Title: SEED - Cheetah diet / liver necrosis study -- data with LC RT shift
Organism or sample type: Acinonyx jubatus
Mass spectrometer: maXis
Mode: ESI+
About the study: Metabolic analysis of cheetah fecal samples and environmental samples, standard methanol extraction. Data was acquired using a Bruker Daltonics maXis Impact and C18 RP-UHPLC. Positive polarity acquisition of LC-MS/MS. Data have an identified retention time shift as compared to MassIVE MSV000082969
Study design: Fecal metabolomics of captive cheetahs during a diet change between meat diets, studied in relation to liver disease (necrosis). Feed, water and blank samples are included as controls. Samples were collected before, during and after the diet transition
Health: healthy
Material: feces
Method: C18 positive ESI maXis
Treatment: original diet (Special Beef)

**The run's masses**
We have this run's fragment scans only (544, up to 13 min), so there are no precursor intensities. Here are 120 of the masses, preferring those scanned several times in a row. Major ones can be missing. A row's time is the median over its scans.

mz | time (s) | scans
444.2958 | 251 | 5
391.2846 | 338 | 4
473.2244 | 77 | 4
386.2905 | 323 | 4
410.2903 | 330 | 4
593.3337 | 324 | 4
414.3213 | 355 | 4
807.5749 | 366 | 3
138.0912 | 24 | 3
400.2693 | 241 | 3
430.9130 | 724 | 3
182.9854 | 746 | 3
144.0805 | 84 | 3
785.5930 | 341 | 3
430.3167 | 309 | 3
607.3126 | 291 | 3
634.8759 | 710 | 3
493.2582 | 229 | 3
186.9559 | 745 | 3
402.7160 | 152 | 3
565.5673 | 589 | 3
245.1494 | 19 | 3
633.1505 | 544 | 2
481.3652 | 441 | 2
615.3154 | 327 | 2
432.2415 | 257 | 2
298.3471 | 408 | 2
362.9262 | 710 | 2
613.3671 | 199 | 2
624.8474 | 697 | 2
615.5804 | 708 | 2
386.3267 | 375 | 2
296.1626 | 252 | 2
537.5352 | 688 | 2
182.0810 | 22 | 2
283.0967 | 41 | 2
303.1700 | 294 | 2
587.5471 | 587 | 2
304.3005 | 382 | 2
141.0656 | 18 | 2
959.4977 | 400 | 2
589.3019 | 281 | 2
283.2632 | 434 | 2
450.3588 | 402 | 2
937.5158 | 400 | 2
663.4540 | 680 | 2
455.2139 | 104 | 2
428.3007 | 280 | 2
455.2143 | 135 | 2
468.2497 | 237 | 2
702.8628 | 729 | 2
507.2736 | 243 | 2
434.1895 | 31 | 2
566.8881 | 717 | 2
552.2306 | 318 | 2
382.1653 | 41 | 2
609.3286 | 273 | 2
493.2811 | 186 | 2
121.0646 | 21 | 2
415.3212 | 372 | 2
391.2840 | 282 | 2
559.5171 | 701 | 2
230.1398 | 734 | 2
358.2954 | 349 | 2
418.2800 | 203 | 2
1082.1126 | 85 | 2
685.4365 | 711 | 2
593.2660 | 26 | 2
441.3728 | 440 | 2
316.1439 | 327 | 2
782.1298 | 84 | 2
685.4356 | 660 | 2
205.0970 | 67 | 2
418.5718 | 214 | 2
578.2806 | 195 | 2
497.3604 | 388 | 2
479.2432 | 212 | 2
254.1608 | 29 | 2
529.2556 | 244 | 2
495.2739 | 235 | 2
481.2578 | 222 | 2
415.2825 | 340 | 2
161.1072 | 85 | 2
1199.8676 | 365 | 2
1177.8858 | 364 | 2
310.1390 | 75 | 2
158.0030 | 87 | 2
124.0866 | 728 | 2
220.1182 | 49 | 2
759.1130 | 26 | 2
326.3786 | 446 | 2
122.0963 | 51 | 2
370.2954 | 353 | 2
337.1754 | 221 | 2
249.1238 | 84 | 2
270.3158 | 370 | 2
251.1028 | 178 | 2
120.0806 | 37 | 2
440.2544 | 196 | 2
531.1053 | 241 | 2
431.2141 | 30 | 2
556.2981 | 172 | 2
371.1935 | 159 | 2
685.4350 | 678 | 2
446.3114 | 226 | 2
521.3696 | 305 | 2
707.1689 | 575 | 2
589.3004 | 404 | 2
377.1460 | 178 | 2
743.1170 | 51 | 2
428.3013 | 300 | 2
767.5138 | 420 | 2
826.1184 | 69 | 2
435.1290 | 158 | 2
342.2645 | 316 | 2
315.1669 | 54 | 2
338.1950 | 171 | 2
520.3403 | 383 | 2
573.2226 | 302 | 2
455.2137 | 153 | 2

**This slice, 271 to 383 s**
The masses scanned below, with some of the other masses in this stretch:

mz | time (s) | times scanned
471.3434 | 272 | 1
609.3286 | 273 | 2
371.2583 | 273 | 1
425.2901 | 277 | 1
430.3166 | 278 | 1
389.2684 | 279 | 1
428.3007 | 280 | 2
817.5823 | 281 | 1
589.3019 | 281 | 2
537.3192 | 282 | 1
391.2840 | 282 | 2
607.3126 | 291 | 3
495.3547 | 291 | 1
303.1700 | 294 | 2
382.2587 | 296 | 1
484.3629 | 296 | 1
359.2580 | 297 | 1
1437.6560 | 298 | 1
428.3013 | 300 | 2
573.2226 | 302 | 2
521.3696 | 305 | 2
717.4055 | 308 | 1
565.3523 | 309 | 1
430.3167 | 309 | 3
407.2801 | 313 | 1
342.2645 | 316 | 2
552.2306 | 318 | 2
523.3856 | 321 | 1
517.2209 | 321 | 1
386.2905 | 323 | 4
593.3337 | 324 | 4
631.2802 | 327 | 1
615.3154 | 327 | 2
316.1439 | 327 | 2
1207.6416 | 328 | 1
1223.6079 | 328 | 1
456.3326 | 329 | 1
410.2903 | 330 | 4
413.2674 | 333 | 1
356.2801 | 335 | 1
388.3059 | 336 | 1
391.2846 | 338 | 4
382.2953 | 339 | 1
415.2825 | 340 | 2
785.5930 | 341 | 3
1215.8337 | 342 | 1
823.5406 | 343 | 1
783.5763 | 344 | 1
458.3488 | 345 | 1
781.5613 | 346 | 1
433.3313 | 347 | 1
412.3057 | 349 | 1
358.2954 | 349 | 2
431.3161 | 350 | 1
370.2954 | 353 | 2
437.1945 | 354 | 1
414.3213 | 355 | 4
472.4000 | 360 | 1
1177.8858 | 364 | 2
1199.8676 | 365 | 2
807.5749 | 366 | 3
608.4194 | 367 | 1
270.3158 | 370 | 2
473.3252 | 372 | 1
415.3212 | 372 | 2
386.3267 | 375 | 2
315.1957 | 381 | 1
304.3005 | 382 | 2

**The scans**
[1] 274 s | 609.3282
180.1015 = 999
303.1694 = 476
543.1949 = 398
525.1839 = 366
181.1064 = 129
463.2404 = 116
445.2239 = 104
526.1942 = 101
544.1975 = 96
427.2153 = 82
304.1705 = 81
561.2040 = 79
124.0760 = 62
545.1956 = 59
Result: C33H45N4O7+; most likely C33H44N4O7 as [M+H]+. No structure assigned. Confidence 0.90.
Assigned peaks:
445.2239 C26H29N4O3+
303.1694 C17H23N2O3+
180.1015 C10H14NO2+
124.0760 C7H10NO+
Candidates for C33H44N4O7 [M+H]+, with the chance of each:
0.23 CCC1=C(C)C(Cc2[nH]c(Cc3[nH]c(CC4NC(=O)C(C)=C4CCO)c(C)c3CCC(=O)O)c(CCC(=O)O)c2C)NC1=O
0.06 CC=C1C(=O)NC(Cc2[nH]c(Cc3[nH]c(=CC4NC(=O)C(C)C4CC)c(=CO)c3CCC(=O)O)c(CCC(=O)O)c2C)C1C
0.05 CCC1C(=O)NC(Cc2[nH]c(Cc3[nH]c(C=C4NC(=O)C(C)C4CC)c(C)c3CCC(=O)O)c(CCC(=O)O)c2C)C1=CO
0.66 other

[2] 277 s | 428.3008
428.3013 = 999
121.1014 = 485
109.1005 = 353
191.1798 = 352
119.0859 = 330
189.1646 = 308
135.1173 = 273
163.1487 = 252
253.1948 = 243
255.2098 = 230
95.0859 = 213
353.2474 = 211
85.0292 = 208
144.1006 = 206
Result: Fragments are those of a acylcarnitine. Mass fits CAR 16:2;O2, C23H41NO6, as [M+H]+. The places of the oxygens and of any double bond are not determined.
Assigned peaks:
428.3013 C23H42NO6+ precursor
191.1798 C14H23+
163.1487 C12H19+
135.1173 C10H15+
121.1014 C9H13+
119.0859 C9H11+
109.1005 C8H13+
95.0859 C7H11+
85.0292 C4H5O2+

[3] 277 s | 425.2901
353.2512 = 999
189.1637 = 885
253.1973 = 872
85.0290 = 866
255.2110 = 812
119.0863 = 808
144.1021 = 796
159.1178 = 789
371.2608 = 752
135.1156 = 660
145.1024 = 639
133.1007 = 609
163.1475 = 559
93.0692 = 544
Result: Best ion formula, uncertain: C24H41O6+.

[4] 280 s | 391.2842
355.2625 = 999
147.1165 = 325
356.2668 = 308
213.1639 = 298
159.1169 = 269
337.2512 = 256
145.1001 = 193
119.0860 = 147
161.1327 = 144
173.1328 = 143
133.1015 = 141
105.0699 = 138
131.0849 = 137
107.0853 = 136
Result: Neutral formula C24H40O5 ([M+H-H2O]+); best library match cholic acid, SMILES CC(CCC(=O)O)C1CCC2C3C(O)CC4CC(O)CCC4(C)C3CC(O)C12C. Alternative with the same formula: 3a,4b,7a-trihydroxy-5b-cholanoic acid (CC(CCC(=O)O)C1CCC2C3C(O)CC4C(O)C(O)CCC4(C)C3CCC12C).
Assigned peaks:
355.2625 C24H35O2+ loss of 2 H2O
337.2512 C24H33O+ loss of 3 H2O
213.1639 C16H21+
173.1328 C13H17+
161.1327 C12H17+
159.1169 C12H15+
147.1165 C11H15+
145.1001 C11H13+
133.1015 C10H13+
131.0849 C10H11+
119.0860 C9H11+
107.0853 C8H11+
105.0699 C8H9+

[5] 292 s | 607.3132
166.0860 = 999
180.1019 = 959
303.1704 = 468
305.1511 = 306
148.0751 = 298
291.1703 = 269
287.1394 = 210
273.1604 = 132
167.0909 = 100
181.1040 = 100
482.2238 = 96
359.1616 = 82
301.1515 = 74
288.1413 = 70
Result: C33H43N4O7+; most likely C33H42N4O7 as [M+H]+. No structure assigned. Confidence 0.95. Likely class: Tetrapyrroles and derivatives.
Assigned peaks:
305.1511 C19H19N3O+•
303.1704 C17H23N2O3+
291.1703 C16H23N2O3+
287.1394 C16H19N2O3+
273.1604 C16H21N2O2+
180.1019 C10H14NO2+
166.0860 C9H12NO2+
148.0751 C9H10NO+

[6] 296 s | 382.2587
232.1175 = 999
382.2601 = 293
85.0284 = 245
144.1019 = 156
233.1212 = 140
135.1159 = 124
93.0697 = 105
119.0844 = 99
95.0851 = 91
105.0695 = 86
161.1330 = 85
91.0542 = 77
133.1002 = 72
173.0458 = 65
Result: C21H36NO5+; most likely C21H35NO5 as [M+H]+. No structure assigned. Confidence 0.76.
Assigned peaks:
382.2601 C21H36NO5+ precursor
232.1175 C10H18NO5+
161.1330 C12H17+
144.1019 C7H14NO2+
135.1159 C10H15+
133.1002 C10H13+
119.0844 C9H11+
105.0695 C8H9+
95.0851 C7H11+
93.0697 C7H9+
91.0542 C7H7+
85.0284 C4H5O2+

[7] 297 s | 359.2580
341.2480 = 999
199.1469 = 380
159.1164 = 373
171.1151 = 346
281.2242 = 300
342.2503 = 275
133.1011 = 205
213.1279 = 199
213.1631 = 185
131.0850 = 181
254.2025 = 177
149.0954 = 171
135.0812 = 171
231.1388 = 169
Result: Likely Norcholic acid, CC(CC(=O)O)C1CCC2C3C(O)CC4CC(O)CCC4(C)C3CC(O)C12C (C23H38O5, [M+H-2H2O]+). Confidence 0.75.
Assigned peaks:
341.2480 C23H33O2+ loss of H2O
254.2025 C19H26+•
213.1631 C16H21+
213.1279 C15H17O+
199.1469 C15H19+
159.1164 C12H15+
149.0954 C10H13O+
135.0812 C9H11O+
133.1011 C10H13+
131.0850 C10H11+
Candidates for C23H38O5 [M+H-2H2O]+, with the chance of each:
0.75 Norcholic acid, CC(CC(=O)O)C1CCC2C3C(O)CC4CC(O)CCC4(C)C3CC(O)C12C
0.05 Noravicholic acid, CC(CC(=O)O)C1C(O)CC2C3C(O)CC4CC(O)CCC4(C)C3CCC21C
0.20 other

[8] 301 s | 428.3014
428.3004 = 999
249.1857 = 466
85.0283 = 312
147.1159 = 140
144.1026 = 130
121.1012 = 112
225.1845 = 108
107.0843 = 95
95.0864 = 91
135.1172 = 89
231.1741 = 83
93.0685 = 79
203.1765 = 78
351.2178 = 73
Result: Fragments are those of a acylcarnitine. Mass fits CAR 16:2;O2, C23H41NO6, as [M+H]+.
Assigned peaks:
428.3004 C23H42NO6+ precursor
231.1741 C16H23O+
225.1845 C14H25O2+
147.1159 C11H15+
144.1026 C7H14NO2+
135.1172 C10H15+
121.1012 C9H13+
85.0283 C4H5O2+

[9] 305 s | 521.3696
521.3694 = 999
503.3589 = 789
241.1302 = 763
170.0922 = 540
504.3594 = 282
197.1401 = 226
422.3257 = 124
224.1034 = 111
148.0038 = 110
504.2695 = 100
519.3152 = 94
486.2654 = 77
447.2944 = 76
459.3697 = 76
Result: C28H49N4O5+; most likely C28H48N4O5 as [M+H]+. No structure assigned. Confidence 0.96.
Assigned peaks:
521.3694 C28H49N4O5+ precursor
503.3589 C28H47N4O4+ loss of H2O
459.3697 C27H47N4O2+ loss of CH2O3
447.2944 C24H39N4O4+ loss of C4H10O
422.3257 C25H44NO4+ loss of C3H5N3O
224.1034 C10H14N3O3+
197.1401 C9H17N4O+
170.0922 C7H12N3O2+
Candidates for C28H48N4O5 [M+H]+, with the chance of each:
0.14 CCCCCCC(O)CC=CCCCCCCCC(=O)NCCC(=O)NC(Cc1cncn1C)C(=O)O (in silico)
0.86 other

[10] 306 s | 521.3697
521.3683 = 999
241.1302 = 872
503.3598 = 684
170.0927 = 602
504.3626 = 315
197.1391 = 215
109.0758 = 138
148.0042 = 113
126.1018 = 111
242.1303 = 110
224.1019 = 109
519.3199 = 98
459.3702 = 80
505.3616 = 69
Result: C28H49N4O5+; most likely C28H48N4O5 as [M+H]+. No structure assigned. Confidence 0.96.
Assigned peaks:
521.3683 C28H49N4O5+ precursor
503.3598 C28H47N4O4+ loss of H2O
459.3702 C27H47N4O2+ loss of CH2O3
242.1303 C16H18O2+•
224.1019 C10H14N3O3+
197.1391 C9H17N4O+
170.0927 C7H12N3O2+
126.1018 C6H12N3+
109.0758 C6H9N2+
Candidates for C28H48N4O5 [M+H]+, with the chance of each:
0.14 CCCCCCC(O)CC=CCCCCCCCC(=O)NCCC(=O)NC(Cc1cncn1C)C(=O)O (in silico)
0.86 other

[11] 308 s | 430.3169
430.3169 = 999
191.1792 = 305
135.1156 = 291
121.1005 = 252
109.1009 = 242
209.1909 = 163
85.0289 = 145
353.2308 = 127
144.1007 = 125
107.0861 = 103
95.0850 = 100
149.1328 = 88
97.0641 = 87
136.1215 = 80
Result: [M+H]+ of CAR 16:1;O2, C23H43NO6 (rule-based lipid annotation). Only the carbons, unsaturation and extra oxygens of the chain are known.
Assigned peaks:
430.3169 C23H44NO6+ precursor
353.2308 C20H33O5+
191.1792 C14H23+
149.1328 C11H17+
144.1007 C7H14NO2+
121.1005 C9H13+
109.1009 C8H13+
107.0861 C8H11+
97.0641 C6H9O+
95.0850 C7H11+
85.0289 C4H5O2+

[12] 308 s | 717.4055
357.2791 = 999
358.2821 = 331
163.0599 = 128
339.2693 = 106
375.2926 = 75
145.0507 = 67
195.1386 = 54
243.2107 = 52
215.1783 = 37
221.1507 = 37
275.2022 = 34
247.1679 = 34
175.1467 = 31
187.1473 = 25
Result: The ion is C36H61O14+. Confidence 0.98.
Assigned peaks:
357.2791 C24H37O2+
243.2107 C18H27+
195.1386 C12H19O2+
163.0599 C6H11O5+

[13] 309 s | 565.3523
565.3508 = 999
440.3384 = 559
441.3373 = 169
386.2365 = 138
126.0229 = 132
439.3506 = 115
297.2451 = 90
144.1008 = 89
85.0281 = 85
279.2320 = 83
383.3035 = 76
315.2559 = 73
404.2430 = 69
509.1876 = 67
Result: C27H53N2O8S+; most likely C27H52N2O8S as [M+H]+. No structure assigned.

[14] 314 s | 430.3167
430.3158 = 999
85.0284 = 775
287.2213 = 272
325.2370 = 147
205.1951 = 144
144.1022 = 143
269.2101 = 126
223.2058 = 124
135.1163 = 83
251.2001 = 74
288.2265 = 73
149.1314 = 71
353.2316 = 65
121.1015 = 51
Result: Lipid: CAR 16:1;O2 (C23H43NO6, [M+H]+). Only the carbons, unsaturation and extra oxygens of the chain are known.
Assigned peaks:
430.3158 C23H44NO6+ precursor
353.2316 C20H33O5+
325.2370 C19H33O4+
287.2213 C16H31O4+
269.2101 C16H29O3+
251.2001 C16H27O2+
223.2058 C15H27O+
205.1951 C15H25+
149.1314 C11H17+
144.1022 C7H14NO2+
135.1163 C10H15+
121.1015 C9H13+
85.0284 C4H5O2+

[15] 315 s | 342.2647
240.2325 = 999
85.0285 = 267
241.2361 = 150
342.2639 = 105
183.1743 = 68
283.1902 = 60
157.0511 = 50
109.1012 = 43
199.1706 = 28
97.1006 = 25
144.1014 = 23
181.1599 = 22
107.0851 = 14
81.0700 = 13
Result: The ion is C19H36NO4+. Confidence 1.00. Likely class: Fatty Acyls.
Assigned peaks:
342.2639 C19H36NO4+ precursor
283.1902 C16H27O4+ loss of C3H9N
240.2325 C15H30NO+
183.1743 C12H23O+
109.1012 C8H13+
85.0285 C4H5O2+

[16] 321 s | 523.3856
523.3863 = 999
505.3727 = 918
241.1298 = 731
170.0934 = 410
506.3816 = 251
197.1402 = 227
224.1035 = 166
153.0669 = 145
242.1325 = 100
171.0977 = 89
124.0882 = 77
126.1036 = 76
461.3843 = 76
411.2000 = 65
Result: C28H51N4O5+; most likely C28H50N4O5 as [M+H]+. No structure assigned. Confidence 0.91.
Assigned peaks:
523.3863 C28H51N4O5+ precursor
506.3816 C28H50N4O4+•
505.3727 C28H49N4O4+ loss of H2O
461.3843 C27H49N4O2+ loss of CH2O3
241.1298 C10H17N4O3+
224.1035 C10H14N3O3+
197.1402 C9H17N4O+
Candidates for C28H50N4O5 [M+H]+, with the chance of each:
0.22 CCCCCCC(O)CCCCCCCCCCC(=O)NCCC(=O)NC(Cc1cncn1C)C(=O)O (in silico)
0.78 other

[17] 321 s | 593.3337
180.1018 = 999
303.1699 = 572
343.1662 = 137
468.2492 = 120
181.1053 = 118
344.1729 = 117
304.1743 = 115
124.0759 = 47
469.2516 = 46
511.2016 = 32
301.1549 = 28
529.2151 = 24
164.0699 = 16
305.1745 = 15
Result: C33H45N4O6+; most likely C33H44N4O6 as [M+H]+. No structure assigned. Confidence 0.99.
Assigned peaks:
468.2492 C26H34N3O5+
344.1729 C19H24N2O4+•
343.1662 C22H21N3O+•
303.1699 C17H23N2O3+
180.1018 C10H14NO2+
124.0759 C7H10NO+
Candidates for C33H44N4O6 [M+H]+, with the chance of each:
0.47 Urobilinogen, CCC1=C(C)C(Cc2[nH]c(Cc3[nH]c(CC4NC(=O)C(C)=C4CC)c(C)c3CCC(=O)O)c(CCC(=O)O)c2C)NC1=O
0.14 CCC1=C(C)C(Cc2[nH]c(Cc3[nH]c(CC4NC(=O)C(CC)=C4C)c(C)c3CCC(=O)O)c(CCC(=O)O)c2C)NC1=O
0.39 other

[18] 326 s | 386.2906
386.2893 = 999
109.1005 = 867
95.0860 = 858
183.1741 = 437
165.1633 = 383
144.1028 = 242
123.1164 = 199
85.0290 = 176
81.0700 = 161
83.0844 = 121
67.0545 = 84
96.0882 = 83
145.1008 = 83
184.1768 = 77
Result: The ion is C21H40NO5+. Confidence 1.00.
Assigned peaks:
386.2893 C21H40NO5+ precursor
183.1741 C12H23O+
165.1633 C12H21+
145.1008 C11H13+
123.1164 C9H15+
109.1005 C8H13+
95.0860 C7H11+
85.0290 C4H5O2+
83.0844 C6H11+
81.0700 C6H9+
67.0545 C5H7+

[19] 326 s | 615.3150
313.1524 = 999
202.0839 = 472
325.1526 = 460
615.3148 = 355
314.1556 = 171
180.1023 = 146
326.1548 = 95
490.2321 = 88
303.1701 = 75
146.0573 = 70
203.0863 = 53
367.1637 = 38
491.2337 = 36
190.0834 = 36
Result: Comes out with scan 17, and the two masses fit one molecule, C33H44N4O6, as [M+H]+ there and [M+Na]+ here. Likely Urobilinogen, CCC1=C(C)C(Cc2[nH]c(Cc3[nH]c(CC4NC(=O)C(C)=C4CC)c(C)c3CCC(=O)O)c(CCC(=O)O)c2C)NC1=O (C33H44N4O6, [M+Na]+). Confidence 0.71.
Assigned peaks:
615.3148 C33H44N4NaO6+ precursor
325.1526 C17H22N2NaO3+
313.1524 C16H22N2NaO3+
303.1701 C17H23N2O3+
202.0839 C10H13NNaO2+
180.1023 C10H14NO2+
146.0573 C7H9NNaO+
Candidates for C33H44N4O6 [M+Na]+, with the chance of each:
0.71 Urobilinogen, CCC1=C(C)C(Cc2[nH]c(Cc3[nH]c(CC4NC(=O)C(C)=C4CC)c(C)c3CCC(=O)O)c(CCC(=O)O)c2C)NC1=O
0.08 CCC1=C(C)C(Cc2[nH]c(Cc3[nH]c(CC4NC(=O)C(CC)=C4C)c(C)c3CCC(=O)O)c(CCC(=O)O)c2C)NC1=O
0.21 other

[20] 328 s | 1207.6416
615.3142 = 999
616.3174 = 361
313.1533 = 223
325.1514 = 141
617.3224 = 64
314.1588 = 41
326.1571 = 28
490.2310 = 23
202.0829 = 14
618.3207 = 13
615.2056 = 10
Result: Comes out with scan 19, and together they fit one molecule, C33H44N4O6, as [M+Na]+ there and [2M+Na]+ here. So this ion is probably C66H88N8NaO12+.

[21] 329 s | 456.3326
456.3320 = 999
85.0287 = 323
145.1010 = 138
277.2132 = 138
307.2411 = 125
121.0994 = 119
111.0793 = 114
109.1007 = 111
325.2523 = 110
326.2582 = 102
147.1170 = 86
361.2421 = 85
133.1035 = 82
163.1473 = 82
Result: [M+H]+ of CAR 18:2;O2, C25H45NO6 (rule-based lipid annotation).
Assigned peaks:
456.3320 C25H46NO6+ precursor
325.2523 C23H33O+
307.2411 C23H31+
163.1473 C12H19+
147.1170 C11H15+
145.1010 C11H13+
109.1007 C8H13+
85.0287 C4H5O2+

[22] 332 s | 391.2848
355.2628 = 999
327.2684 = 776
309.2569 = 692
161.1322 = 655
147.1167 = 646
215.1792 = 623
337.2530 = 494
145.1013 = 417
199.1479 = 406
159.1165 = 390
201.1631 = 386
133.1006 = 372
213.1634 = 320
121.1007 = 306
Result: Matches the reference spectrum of 12-Ketolithocholic acid. Formula C24H38O4, ion [M+H]+, structure CC(CCC(=O)O)C1CCC2C3CCC4CC(O)CCC4(C)C3CC(=O)C12C.
Assigned peaks:
355.2628 C24H35O2+ loss of 2 H2O
337.2530 C24H33O+ loss of 3 H2O
327.2684 C23H35O+ loss of CH2O2 + H2O
309.2569 C23H33+
215.1792 C16H23+
213.1634 C16H21+
201.1631 C15H21+
199.1479 C15H19+
161.1322 C12H17+
159.1165 C12H15+
147.1167 C11H15+
145.1013 C11H13+
133.1006 C10H13+
121.1007 C9H13+

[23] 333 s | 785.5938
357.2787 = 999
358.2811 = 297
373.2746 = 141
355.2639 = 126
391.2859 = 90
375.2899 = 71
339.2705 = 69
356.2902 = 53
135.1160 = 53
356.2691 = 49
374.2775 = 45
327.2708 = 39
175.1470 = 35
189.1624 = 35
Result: The ion is C48H81O8+. Confidence 1.00.
Assigned peaks:
375.2899 C24H39O3+
373.2746 C24H37O3+
357.2787 C24H37O2+
355.2639 C24H35O2+
135.1160 C10H15+

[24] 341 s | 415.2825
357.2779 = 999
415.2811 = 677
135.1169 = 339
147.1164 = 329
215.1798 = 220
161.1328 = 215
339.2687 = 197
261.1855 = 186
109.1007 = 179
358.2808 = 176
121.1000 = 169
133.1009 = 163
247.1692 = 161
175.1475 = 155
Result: [M+Na]+ of C24H40O4: ChenoDeoxyCholic acid, CC(CCC(=O)O)C1CCC2C3C(O)CC4CC(O)CCC4(C)C3CCC12C, or an isomer much like it. Confidence 0.92.
Assigned peaks:
415.2811 C24H40NaO4+ precursor
357.2779 C24H37O2+
339.2687 C24H35O+
261.1855 C17H25O2+
247.1692 C16H23O2+
215.1798 C16H23+
175.1475 C13H19+
161.1328 C12H17+
147.1164 C11H15+
135.1169 C10H15+
133.1009 C10H13+
109.1007 C8H13+

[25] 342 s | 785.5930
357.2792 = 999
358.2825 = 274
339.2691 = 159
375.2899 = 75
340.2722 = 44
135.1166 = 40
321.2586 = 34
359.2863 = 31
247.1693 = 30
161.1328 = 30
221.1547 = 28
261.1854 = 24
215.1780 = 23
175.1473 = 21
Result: Elutes with scan 24, and together they fit one molecule, C24H40O4, as [M+Na]+ there and [2M+H]+ here. The ion is then C48H81O8+.
Assigned peaks:
375.2899 C24H39O3+
357.2792 C24H37O2+
339.2691 C24H35O+
135.1166 C10H15+

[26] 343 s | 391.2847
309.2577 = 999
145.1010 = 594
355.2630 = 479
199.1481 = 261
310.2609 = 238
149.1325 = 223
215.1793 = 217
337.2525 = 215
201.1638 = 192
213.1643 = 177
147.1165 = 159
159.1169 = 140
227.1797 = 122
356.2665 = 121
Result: Putatively 12-Ketolithocholic acid (C24H38O4, [M+H]+): CC(CCC(=O)O)C1CCC2C3CCC4CC(O)CCC4(C)C3CC(=O)C12C No standard was run, so an isomer is possible.
Assigned peaks:
355.2630 C24H35O2+ loss of 2 H2O
337.2525 C24H33O+ loss of 3 H2O
309.2577 C23H33+
227.1797 C17H23+
215.1793 C16H23+
213.1643 C16H21+
201.1638 C15H21+
199.1481 C15H19+
159.1169 C12H15+
149.1325 C11H17+
147.1165 C11H15+
145.1010 C11H13+

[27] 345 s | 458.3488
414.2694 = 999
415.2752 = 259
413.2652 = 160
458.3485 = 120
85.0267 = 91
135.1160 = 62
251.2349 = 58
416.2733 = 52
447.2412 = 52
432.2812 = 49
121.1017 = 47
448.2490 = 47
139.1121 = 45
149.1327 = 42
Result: Best ion formula, uncertain: C25H48NO6+. Some main peaks are unassigned, so the spectrum may be mixed.

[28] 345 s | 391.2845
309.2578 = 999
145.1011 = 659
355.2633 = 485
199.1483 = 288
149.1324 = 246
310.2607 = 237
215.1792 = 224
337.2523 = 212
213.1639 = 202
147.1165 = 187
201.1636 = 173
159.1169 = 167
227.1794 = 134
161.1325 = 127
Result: Level 2: 12-Ketolithocholic acid | C24H38O4 | [M+H]+ | CC(CCC(=O)O)C1CCC2C3CCC4CC(O)CCC4(C)C3CC(=O)C12C Isomers are not excluded.
Assigned peaks:
355.2633 C24H35O2+ loss of 2 H2O
337.2523 C24H33O+ loss of 3 H2O
309.2578 C23H33+
227.1794 C17H23+
215.1792 C16H23+
213.1639 C16H21+
201.1636 C15H21+
199.1483 C15H19+
161.1325 C12H17+
159.1169 C12H15+
149.1324 C11H17+
147.1165 C11H15+
145.1011 C11H13+

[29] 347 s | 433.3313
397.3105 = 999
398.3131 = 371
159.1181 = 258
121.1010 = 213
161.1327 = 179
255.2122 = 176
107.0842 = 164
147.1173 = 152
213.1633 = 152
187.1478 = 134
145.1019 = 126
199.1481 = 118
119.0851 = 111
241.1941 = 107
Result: Level 2: trihydroxycholestanoic acid | C27H46O5 | [M+H-H2O]+ | CC(CCCC(C)C1CCC2C3C(O)CC4CC(O)CCC4(C)C3CC(O)C12C)C(=O)O.
Assigned peaks:
397.3105 C27H41O2+ loss of 2 H2O
241.1941 C18H25+
213.1633 C16H21+
199.1481 C15H19+
187.1478 C14H19+
161.1327 C12H17+
147.1173 C11H15+
145.1019 C11H13+
121.1010 C9H13+
119.0851 C9H11+

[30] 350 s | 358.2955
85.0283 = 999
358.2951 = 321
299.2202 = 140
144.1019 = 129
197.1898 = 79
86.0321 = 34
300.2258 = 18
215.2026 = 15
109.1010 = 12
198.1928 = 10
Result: Level 3: CAR 13:0 | C20H39NO4 | [M+H]+.
Assigned peaks:
358.2951 C20H40NO4+ precursor
299.2202 C17H31O4+ loss of C3H9N
197.1898 C13H25O+
144.1019 C7H14NO2+
85.0283 C4H5O2+

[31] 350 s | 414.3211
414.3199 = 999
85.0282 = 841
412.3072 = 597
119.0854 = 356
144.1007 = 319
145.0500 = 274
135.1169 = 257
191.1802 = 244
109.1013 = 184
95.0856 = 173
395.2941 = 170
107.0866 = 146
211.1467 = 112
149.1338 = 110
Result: The ion is C23H44NO5+. Confidence 0.97.
Assigned peaks:
414.3199 C23H44NO5+ precursor
191.1802 C14H23+
145.0500 C6H9O4+
135.1169 C10H15+
119.0854 C9H11+
109.1013 C8H13+
95.0856 C7H11+
85.0282 C4H5O2+

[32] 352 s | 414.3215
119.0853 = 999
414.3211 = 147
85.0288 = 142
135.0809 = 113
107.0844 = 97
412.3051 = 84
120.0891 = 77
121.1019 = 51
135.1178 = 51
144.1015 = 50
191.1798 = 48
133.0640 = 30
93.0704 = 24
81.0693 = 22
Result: Best ion formula, uncertain: C23H44NO5+. Confidence 0.88.
Assigned peaks:
414.3211 C23H44NO5+ precursor
191.1798 C14H23+
144.1015 C7H14NO2+
135.0809 C9H11O+
121.1019 C9H13+
119.0853 C9H11+
107.0844 C8H11+
85.0288 C4H5O2+

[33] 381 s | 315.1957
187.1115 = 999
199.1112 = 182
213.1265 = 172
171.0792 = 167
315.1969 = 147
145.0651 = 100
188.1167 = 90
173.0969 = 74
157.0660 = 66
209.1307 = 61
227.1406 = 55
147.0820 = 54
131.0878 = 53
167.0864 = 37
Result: Best ion formula, uncertain: C20H27O3+. This spectrum alone may not be enough to confirm it. Confidence 0.81.
Assigned peaks:
315.1969 C20H27O3+ precursor
213.1265 C15H17O+
199.1112 C14H15O+
187.1115 C13H15O+
145.0651 C10H9O+

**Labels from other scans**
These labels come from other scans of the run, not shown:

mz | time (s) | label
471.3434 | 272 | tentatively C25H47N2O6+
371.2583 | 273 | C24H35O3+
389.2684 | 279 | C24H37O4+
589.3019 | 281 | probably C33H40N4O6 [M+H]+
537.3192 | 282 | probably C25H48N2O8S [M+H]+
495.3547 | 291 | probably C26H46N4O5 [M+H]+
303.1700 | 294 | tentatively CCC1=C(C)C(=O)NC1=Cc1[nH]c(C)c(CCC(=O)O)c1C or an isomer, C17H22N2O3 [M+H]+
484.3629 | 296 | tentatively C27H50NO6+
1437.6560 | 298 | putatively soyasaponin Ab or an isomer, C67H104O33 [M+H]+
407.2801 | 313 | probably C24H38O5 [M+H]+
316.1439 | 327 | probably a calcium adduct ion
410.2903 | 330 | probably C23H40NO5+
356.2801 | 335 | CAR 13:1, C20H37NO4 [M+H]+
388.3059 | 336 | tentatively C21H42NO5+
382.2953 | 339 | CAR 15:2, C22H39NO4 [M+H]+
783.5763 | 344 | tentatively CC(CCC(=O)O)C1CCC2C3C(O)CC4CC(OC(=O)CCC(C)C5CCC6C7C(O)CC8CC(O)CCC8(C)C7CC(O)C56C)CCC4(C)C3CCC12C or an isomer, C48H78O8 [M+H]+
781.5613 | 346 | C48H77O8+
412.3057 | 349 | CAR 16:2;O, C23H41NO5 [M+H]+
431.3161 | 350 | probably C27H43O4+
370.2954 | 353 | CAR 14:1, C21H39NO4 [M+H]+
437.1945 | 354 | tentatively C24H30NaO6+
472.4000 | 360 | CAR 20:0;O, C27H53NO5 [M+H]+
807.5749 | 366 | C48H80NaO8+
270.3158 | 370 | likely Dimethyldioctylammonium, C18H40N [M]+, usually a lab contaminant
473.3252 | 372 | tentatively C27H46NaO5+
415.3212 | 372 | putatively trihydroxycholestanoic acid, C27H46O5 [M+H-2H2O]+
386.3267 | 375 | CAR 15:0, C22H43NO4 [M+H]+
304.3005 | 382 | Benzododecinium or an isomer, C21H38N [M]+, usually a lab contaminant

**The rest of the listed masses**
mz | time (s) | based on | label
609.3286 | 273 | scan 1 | probably C33H44N4O7 [M+H]+
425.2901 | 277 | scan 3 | tentatively C24H41O6+
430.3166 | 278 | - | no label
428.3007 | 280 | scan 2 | CAR 16:2;O2, C23H41NO6 [M+H]+
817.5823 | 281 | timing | probably [2M+H]+ of the molecule that gives 391.2840 (putatively cholic acid or an isomer)
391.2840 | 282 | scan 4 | putatively cholic acid or an isomer, C24H40O5 [M+H-H2O]+
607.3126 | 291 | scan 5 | probably C33H42N4O7 [M+H]+
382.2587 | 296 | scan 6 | probably C21H35NO5 [M+H]+
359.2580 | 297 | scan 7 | likely Norcholic acid, C23H38O5 [M+H-2H2O]+
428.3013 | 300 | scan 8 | CAR 16:2;O2, C23H41NO6 [M+H]+
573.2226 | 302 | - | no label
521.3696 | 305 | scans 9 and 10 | probably C28H48N4O5 [M+H]+
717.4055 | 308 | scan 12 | C36H61O14+
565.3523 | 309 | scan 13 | probably C27H52N2O8S [M+H]+
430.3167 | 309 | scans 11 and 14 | CAR 16:1;O2, C23H43NO6 [M+H]+
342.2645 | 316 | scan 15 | C19H36NO4+
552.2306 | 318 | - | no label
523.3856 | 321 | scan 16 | probably C28H50N4O5 [M+H]+
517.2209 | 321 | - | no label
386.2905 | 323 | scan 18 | C21H40NO5+
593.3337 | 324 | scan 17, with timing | probably [M+H]+ of the molecule that gives 615.3154 (likely Urobilinogen)
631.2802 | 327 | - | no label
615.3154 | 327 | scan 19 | likely Urobilinogen, C33H44N4O6 [M+Na]+
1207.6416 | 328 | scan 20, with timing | probably [2M+Na]+ of the molecule that gives 615.3154 (likely Urobilinogen)
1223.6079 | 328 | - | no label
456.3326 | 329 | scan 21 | CAR 18:2;O2, C25H45NO6 [M+H]+
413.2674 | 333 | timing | probably [M+Na]+ of the molecule that gives 391.2846 (putatively 12-Ketolithocholic acid)
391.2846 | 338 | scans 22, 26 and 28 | putatively 12-Ketolithocholic acid, C24H38O4 [M+H]+
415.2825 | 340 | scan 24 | ChenoDeoxyCholic acid or an isomer, C24H40O4 [M+Na]+
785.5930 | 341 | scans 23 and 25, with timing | probably [2M+H]+ of the molecule that gives 415.2825 (ChenoDeoxyCholic acid or an isomer)
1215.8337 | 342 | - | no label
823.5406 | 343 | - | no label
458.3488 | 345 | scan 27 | tentatively C25H48NO6+ (the spectrum may be mixed)
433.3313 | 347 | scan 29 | putatively trihydroxycholestanoic acid, C27H46O5 [M+H-H2O]+
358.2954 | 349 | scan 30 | CAR 13:0, C20H39NO4 [M+H]+
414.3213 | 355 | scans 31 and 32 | C23H44NO5+
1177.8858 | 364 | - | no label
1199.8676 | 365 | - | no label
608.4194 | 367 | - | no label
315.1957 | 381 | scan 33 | tentatively C20H27O3+

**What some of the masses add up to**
- At 282 s, 2 masses probably come from one molecule, putatively cholic acid or an isomer (C24H40O5): 391.2840 [M+H-H2O]+ and 817.5823 [2M+H]+.
- At 327 s, 3 masses probably come from one molecule, likely Urobilinogen (C33H44N4O6): 615.3154 [M+Na]+, 593.3337 [M+H]+ and 1207.6416 [2M+Na]+.
- At 338 s, 2 masses probably come from one molecule, putatively 12-Ketolithocholic acid (C24H38O4): 391.2846 [M+H]+ and 413.2674 [M+Na]+.
- At 340 s, 2 masses probably come from one molecule, ChenoDeoxyCholic acid or an isomer (C24H40O4): 415.2825 [M+Na]+ and 785.5930 [2M+H]+.